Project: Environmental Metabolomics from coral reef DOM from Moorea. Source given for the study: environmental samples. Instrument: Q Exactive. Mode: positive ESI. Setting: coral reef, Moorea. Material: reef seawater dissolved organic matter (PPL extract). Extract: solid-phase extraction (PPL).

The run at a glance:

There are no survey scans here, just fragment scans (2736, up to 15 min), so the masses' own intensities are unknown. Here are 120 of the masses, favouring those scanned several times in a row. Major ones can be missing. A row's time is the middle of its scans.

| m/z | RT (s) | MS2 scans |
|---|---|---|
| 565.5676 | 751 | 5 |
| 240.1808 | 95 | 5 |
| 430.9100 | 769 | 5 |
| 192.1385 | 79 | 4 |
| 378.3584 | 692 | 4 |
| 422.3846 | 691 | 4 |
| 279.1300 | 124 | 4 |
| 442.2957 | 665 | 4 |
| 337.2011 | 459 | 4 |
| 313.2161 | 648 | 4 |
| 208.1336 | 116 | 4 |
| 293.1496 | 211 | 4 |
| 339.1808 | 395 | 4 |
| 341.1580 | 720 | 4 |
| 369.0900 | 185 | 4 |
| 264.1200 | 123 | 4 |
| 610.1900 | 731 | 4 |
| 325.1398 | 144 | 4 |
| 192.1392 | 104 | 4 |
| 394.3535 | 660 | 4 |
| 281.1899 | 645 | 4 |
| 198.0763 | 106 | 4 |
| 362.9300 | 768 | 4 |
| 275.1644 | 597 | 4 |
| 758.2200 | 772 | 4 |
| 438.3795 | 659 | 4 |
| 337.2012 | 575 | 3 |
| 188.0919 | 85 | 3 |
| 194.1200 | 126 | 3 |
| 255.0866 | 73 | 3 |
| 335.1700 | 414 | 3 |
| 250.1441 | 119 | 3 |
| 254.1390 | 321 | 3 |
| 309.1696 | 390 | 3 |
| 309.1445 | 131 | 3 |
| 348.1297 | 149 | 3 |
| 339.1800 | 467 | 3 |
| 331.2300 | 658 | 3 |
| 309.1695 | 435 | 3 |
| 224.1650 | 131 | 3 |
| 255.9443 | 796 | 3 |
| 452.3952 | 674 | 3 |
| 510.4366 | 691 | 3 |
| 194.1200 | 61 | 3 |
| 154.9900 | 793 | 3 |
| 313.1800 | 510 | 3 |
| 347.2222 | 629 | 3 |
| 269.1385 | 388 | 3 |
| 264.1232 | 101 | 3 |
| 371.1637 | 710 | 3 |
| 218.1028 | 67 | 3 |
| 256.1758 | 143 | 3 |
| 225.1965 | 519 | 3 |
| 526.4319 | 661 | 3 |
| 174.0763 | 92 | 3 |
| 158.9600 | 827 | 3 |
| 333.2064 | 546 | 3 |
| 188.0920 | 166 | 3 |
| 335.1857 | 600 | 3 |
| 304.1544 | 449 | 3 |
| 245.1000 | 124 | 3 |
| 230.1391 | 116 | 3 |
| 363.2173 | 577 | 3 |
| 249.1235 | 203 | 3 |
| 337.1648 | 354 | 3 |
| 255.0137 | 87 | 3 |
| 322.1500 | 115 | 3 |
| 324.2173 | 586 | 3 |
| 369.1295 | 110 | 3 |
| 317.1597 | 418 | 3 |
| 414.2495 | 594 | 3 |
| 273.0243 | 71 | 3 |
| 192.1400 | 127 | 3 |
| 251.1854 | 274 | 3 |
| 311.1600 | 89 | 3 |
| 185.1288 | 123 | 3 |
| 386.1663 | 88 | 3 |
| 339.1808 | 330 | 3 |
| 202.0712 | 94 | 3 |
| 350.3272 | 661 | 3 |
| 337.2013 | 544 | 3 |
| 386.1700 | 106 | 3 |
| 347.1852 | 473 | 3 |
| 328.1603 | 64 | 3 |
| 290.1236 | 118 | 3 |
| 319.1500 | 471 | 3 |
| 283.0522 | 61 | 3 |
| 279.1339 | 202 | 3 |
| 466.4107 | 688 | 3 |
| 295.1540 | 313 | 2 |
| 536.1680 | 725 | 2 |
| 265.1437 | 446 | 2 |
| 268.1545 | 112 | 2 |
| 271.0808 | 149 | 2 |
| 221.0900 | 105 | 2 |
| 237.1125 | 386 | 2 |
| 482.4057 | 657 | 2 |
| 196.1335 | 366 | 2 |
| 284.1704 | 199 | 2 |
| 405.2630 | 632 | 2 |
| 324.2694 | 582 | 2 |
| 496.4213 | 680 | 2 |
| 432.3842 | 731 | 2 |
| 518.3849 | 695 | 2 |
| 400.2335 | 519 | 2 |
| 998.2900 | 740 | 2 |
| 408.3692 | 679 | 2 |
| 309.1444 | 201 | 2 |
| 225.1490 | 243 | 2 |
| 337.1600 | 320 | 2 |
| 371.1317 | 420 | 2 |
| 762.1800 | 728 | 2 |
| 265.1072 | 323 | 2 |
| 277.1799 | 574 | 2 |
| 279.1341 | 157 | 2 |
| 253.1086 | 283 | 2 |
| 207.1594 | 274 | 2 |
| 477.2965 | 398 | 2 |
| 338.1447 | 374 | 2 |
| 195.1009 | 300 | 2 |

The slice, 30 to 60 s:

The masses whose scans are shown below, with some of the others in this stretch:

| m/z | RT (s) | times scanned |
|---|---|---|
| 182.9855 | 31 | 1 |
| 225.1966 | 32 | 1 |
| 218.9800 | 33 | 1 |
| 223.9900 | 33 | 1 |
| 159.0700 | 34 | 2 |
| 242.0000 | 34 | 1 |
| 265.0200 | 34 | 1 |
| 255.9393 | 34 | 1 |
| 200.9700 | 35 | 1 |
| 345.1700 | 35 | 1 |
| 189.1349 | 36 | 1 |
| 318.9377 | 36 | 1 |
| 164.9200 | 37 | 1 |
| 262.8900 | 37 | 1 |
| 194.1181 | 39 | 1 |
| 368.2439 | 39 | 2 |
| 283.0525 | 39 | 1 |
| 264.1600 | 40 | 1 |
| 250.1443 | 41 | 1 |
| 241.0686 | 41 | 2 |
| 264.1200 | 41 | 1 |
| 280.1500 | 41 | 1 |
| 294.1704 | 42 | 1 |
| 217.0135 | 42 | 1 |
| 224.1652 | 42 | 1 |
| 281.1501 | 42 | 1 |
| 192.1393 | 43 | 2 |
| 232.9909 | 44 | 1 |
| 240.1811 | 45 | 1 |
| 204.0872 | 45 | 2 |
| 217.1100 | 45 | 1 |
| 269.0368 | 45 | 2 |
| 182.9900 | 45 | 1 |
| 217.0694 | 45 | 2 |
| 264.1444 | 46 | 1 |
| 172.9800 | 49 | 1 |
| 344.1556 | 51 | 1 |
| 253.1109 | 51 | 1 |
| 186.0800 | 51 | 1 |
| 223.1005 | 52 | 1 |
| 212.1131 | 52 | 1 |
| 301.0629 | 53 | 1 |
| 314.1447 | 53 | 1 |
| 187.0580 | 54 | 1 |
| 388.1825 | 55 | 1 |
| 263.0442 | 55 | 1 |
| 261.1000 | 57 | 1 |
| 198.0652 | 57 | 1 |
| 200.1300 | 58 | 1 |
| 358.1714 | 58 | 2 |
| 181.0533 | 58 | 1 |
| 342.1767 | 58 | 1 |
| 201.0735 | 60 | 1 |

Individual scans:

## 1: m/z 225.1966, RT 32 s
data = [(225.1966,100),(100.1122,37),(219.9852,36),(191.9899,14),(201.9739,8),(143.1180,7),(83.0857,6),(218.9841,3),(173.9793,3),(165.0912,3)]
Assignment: Tentatively Dicyclohexylurea, O=C(NC1CCCCC1)NC1CCCCC1 or a related isomer (C13H24N2O, [M+H]+).

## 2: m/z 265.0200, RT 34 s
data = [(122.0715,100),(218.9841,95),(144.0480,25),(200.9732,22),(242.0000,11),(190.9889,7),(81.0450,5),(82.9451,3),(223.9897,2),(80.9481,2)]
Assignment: Reads as inorganic or metal-containing ion. A better scan would help confirm this.

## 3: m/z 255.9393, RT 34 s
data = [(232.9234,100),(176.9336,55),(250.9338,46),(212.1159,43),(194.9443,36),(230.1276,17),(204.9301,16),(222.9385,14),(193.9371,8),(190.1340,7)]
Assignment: Reads as inorganic or metal-containing ion.

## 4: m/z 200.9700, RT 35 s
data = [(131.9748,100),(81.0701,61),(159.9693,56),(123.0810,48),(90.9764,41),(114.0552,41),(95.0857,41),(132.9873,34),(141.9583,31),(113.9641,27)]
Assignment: Reads as inorganic or metal-containing ion.

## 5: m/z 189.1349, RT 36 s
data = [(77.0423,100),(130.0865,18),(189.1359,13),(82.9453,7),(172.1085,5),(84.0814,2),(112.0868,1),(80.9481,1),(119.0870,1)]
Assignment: Ion formula probably C7H17N4O2+. The call may need more than this one scan. Some main peaks are unassigned, so the spectrum may be mixed.

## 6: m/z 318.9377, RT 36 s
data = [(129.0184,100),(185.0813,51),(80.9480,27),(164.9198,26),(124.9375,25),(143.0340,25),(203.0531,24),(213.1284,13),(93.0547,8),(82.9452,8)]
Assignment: Reads as inorganic or metal-containing ion. A better scan would help confirm this.

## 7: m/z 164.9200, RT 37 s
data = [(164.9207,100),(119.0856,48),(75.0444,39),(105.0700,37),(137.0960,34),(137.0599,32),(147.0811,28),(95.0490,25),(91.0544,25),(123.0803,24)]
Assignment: No formula scored well. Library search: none.

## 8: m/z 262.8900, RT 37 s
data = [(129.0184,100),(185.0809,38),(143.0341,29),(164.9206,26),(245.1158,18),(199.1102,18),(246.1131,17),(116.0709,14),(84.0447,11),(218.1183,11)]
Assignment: No formula scored well. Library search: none.

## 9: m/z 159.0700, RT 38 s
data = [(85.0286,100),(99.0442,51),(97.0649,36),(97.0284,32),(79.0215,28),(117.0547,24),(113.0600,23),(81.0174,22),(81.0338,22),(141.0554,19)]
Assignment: Reads as inorganic or metal-containing ion. A better scan would help confirm this.

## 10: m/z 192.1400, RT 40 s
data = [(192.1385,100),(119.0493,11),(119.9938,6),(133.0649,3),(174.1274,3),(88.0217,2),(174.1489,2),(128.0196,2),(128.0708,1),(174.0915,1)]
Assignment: Tentatively DEET, CCN(CC)C(=O)c1cccc(C)c1 or a related isomer (C12H17NO, [M+H]+). Likely class: Benzene and substituted derivatives.
Candidates for C12H17NO [M+H]+, with the chance of each: 0.47 DEET, CCN(CC)C(=O)c1cccc(C)c1 | 0.05 N,N-diethyl-4-methylbenzamide, CCN(CC)C(=O)c1ccc(C)cc1 | 0.48 other
Assigned peaks: 192.1385 = precursor | 174.1274 = C12H16N+ loss of H2O | 133.0649 = C9H9O+ loss of C3H9N | 119.0493 = C8H7O+ loss of C4H11N

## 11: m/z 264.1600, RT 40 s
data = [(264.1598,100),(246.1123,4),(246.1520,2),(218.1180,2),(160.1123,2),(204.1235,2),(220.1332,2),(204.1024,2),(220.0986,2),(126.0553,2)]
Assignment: Ion formula probably C15H22NO3+.

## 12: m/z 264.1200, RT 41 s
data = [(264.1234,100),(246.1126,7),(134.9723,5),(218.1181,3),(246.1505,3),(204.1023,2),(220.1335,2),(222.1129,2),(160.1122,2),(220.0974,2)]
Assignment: No formula scored well. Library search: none.

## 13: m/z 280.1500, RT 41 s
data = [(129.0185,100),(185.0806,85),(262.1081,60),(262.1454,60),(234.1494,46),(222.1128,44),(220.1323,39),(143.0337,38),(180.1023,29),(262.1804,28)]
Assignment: No formula scored well. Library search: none.

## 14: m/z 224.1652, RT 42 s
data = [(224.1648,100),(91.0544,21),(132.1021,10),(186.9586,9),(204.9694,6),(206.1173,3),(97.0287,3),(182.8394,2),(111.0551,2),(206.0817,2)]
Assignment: C13H22NO2+; most likely C13H21NO2 as [M+H]+. No structure assigned.
Assigned peaks: 224.1648 = precursor | 132.1021 = C6H14NO2+ loss of C7H8 | 97.0287 = C5H5O2+ | 91.0544 = C7H7+

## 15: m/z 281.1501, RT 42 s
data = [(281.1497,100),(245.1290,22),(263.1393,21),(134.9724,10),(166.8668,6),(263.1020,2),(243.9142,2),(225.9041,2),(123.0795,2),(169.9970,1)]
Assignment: C14H21N2O4+; most likely C14H20N2O4 as [M+H]+. No structure assigned.
Assigned peaks: 281.1497 = precursor | 263.1393 = C14H19N2O3+ loss of H2O | 245.1290 = C14H17N2O2+ loss of 2 H2O

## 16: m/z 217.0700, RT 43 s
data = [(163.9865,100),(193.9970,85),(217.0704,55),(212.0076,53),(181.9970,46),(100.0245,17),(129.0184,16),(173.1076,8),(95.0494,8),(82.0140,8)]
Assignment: Low-mass fragments fit 129.0184 C5H5O4+, 95.0494 C6H7O+. No formula scored well. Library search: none.

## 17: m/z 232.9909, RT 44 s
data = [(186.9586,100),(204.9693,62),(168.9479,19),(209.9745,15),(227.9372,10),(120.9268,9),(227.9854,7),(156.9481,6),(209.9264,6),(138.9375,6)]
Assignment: Reads as inorganic or metal-containing ion.

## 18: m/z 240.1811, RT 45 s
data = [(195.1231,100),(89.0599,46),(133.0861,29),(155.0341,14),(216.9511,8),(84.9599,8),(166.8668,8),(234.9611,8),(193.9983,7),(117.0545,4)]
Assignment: C10H26NO5+; most likely C10H22O5 as [M+NH4]+. No structure assigned. A better scan would help confirm this.
Candidates for C10H22O5 [M+NH4]+, with the chance of each: 0.39 3,6,9,12-Tetraoxatetradecan-1-ol, CCOCCOCCOCCOCCO | 0.61 other
Assigned peaks: 195.1231 = C8H19O5+ loss of C2H7N | 117.0545 = C5H9O3+ | 89.0599 = C4H9O2+

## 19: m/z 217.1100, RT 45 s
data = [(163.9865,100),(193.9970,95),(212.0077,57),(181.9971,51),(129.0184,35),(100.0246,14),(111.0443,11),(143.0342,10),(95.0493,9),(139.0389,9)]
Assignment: Low-mass fragments fit 95.0493 C6H7O+. No formula scored well. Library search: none.

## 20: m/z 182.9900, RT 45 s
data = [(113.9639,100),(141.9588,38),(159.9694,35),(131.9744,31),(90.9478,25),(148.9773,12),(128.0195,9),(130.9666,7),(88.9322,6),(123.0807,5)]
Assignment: Reads as inorganic or metal-containing ion.

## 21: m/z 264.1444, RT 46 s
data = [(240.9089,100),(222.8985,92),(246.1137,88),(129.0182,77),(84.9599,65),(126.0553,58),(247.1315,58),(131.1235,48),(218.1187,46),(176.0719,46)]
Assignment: Ion formula probably C11H22NO6+. A better scan would help confirm this.

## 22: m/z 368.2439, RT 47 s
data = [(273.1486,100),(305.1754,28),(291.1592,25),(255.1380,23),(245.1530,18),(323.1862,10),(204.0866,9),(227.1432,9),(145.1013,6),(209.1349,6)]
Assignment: C20H34NO5+; most likely C20H30O5 as [M+NH4]+. No structure assigned.
Assigned peaks: 323.1862 = C18H27O5+ loss of C2H7N | 305.1754 = C18H25O4+ | 291.1592 = C17H23O4+ | 273.1486 = C17H21O3+ | 255.1380 = C17H19O2+ | 204.0866 = C8H14NO5+

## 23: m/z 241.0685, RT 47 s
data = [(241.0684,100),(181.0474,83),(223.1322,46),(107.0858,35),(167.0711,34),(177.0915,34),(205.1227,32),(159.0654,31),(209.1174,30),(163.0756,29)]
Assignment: [M+Na]+ of C9H14O6; best candidate, uncertain: triacetin, CC(=O)OCC(COC(C)=O)OC(C)=O.

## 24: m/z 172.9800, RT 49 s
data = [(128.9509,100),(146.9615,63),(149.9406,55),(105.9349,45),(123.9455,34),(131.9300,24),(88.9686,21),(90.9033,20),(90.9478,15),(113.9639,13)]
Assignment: Reads as inorganic or metal-containing ion.

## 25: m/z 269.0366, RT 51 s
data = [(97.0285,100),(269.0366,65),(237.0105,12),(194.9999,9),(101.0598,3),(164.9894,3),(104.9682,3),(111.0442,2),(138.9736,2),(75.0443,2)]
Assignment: Precursor loses CH4O to 237.0105. Tentative formulas, best first: C16H10ClO2+, score 0.67; C15H10O3P+, score 0.33. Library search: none.

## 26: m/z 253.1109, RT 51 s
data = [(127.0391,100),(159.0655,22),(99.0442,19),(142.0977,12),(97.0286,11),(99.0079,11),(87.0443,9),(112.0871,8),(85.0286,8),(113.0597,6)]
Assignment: Ion formula probably C10H21O5S+. This ion alone may not settle the call.
Assigned peaks: 159.0655 = C7H11O4+ | 127.0391 = C6H7O3+ | 113.0597 = C6H9O2+ | 99.0442 = C5H7O2+ | 99.0079 = C4H3O3+ | 97.0286 = C5H5O2+ | 87.0443 = C4H7O2+ | 85.0286 = C4H5O2+

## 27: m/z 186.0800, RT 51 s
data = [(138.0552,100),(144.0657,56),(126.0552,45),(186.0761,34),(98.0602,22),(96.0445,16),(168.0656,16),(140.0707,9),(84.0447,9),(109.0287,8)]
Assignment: No formula scored well. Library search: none.

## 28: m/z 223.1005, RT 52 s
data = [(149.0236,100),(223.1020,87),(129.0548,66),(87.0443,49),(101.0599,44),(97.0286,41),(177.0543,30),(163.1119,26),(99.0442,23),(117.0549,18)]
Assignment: Low-mass fragments fit 117.0549 C5H9O3+, 101.0599 C5H9O2+, 87.0443 C4H7O2+. No formula scored well. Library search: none.

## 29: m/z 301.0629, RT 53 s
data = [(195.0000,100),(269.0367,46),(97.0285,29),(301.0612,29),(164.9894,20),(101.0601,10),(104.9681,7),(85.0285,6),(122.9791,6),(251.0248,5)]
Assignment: Precursor loses CH4O to 269.0367. Low-mass fragments fit 101.0601 C5H9O2+, 97.0285 C5H5O2+, 85.0285 C4H5O2+. Tentative formulas, best first: C16H14O4P+, score 0.18. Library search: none.

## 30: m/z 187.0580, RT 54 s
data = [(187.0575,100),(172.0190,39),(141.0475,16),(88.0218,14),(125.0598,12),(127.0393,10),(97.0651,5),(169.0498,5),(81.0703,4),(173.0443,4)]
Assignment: C6H12NaO5+; most likely C6H12O5 as [M+Na]+. No structure assigned.

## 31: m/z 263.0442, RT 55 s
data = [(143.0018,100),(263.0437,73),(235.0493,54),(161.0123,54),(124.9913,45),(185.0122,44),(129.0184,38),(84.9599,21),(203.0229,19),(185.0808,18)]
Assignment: Reads as calcium adduct ion (CaC8H15O7+).

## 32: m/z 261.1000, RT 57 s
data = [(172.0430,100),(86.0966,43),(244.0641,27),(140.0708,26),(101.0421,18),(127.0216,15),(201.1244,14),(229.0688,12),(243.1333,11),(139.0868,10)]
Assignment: Low-mass fragments fit 140.0708 C7H10NO2+, 139.0868 C7H11N2O+, 86.0966 C5H12N+. No formula scored well. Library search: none.

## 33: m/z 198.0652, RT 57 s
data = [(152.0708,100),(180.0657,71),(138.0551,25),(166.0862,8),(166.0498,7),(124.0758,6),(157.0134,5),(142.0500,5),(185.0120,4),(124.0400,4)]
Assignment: Low-mass fragments fit 152.0708 C8H10NO2+, 138.0551 C7H8NO2+, 124.0758 C7H10NO+. No formula scored well. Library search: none.

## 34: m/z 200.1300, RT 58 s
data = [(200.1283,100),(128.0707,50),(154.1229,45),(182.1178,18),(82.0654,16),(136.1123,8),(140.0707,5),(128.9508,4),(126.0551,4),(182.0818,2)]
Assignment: C10H18NO3+; most likely C10H17NO3 as [M+H]+. No structure assigned.
Assigned peaks: 200.1283 = precursor | 182.1178 = C10H16NO2+ loss of H2O | 154.1229 = C9H16NO+ loss of CH2O2 | 140.0707 = C7H10NO2+ loss of C3H8O | 136.1123 = C9H14N+ loss of CH2O2 + H2O | 128.0707 = C6H10NO2+ loss of C4H8O | 126.0551 = C6H8NO2+ loss of C4H10O | 82.0654 = C5H8N+

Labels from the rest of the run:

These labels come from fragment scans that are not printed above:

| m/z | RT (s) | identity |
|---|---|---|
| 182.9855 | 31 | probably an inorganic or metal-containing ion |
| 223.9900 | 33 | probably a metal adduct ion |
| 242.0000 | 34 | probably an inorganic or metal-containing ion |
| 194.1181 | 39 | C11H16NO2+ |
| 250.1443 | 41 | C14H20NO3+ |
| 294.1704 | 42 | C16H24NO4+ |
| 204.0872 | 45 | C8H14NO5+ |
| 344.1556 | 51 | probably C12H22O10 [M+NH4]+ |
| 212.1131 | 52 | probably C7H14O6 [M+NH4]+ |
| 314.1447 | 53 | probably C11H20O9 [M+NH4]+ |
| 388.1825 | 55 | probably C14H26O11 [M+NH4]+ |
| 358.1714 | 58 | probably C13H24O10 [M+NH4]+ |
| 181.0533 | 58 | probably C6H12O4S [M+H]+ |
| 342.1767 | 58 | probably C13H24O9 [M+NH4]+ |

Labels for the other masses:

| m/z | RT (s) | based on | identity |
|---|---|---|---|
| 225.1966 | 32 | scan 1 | tentatively Dicyclohexylurea or an isomer, C13H24N2O [M+H]+, usually a lab contaminant |
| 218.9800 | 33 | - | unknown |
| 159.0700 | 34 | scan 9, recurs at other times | probably an inorganic or metal-containing ion (perhaps background, or a peak's tail) |
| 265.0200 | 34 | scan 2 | probably an inorganic or metal-containing ion |
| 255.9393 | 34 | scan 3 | probably an inorganic or metal-containing ion |
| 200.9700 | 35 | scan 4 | probably an inorganic or metal-containing ion |
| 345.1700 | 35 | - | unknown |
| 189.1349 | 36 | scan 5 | tentatively C7H17N4O2+ (the spectrum may be mixed) |
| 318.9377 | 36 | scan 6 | probably an inorganic or metal-containing ion |
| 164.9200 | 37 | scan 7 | unknown |
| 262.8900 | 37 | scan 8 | unknown |
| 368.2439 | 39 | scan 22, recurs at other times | probably C20H30O5 [M+NH4]+ (perhaps background, or a peak's tail) |
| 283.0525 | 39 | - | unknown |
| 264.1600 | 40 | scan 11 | tentatively C15H22NO3+ |
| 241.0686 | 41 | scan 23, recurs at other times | tentatively triacetin, C9H14O6 [M+Na]+ (perhaps background, or a peak's tail) |
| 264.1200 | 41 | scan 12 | unknown |
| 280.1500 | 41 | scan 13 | unknown |
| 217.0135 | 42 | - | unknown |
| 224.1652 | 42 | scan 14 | probably C13H21NO2 [M+H]+ |
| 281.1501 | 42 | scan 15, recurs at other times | probably C14H20N2O4 [M+H]+ (perhaps background, or a peak's tail) |
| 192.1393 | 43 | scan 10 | tentatively DEET or an isomer, C12H17NO [M+H]+ |
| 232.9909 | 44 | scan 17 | probably an inorganic or metal-containing ion |
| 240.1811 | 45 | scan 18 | probably C10H22O5 [M+NH4]+ |
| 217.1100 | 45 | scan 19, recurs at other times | unknown (perhaps background, or a peak's tail) |
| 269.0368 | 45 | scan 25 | unknown |
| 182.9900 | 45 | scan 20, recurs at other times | probably an inorganic or metal-containing ion (perhaps background, or a peak's tail) |
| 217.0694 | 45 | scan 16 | unknown |
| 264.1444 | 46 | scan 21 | tentatively C11H22NO6+ |
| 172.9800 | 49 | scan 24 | probably an inorganic or metal-containing ion |
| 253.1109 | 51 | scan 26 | tentatively C10H21O5S+ |
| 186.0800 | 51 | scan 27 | unknown |
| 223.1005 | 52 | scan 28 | unknown |
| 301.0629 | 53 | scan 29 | unknown |
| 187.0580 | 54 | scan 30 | probably C6H12O5 [M+Na]+ |
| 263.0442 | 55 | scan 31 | probably a calcium adduct ion |
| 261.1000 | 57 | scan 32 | unknown |
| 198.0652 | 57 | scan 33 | unknown |
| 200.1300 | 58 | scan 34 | probably C10H17NO3 [M+H]+ |
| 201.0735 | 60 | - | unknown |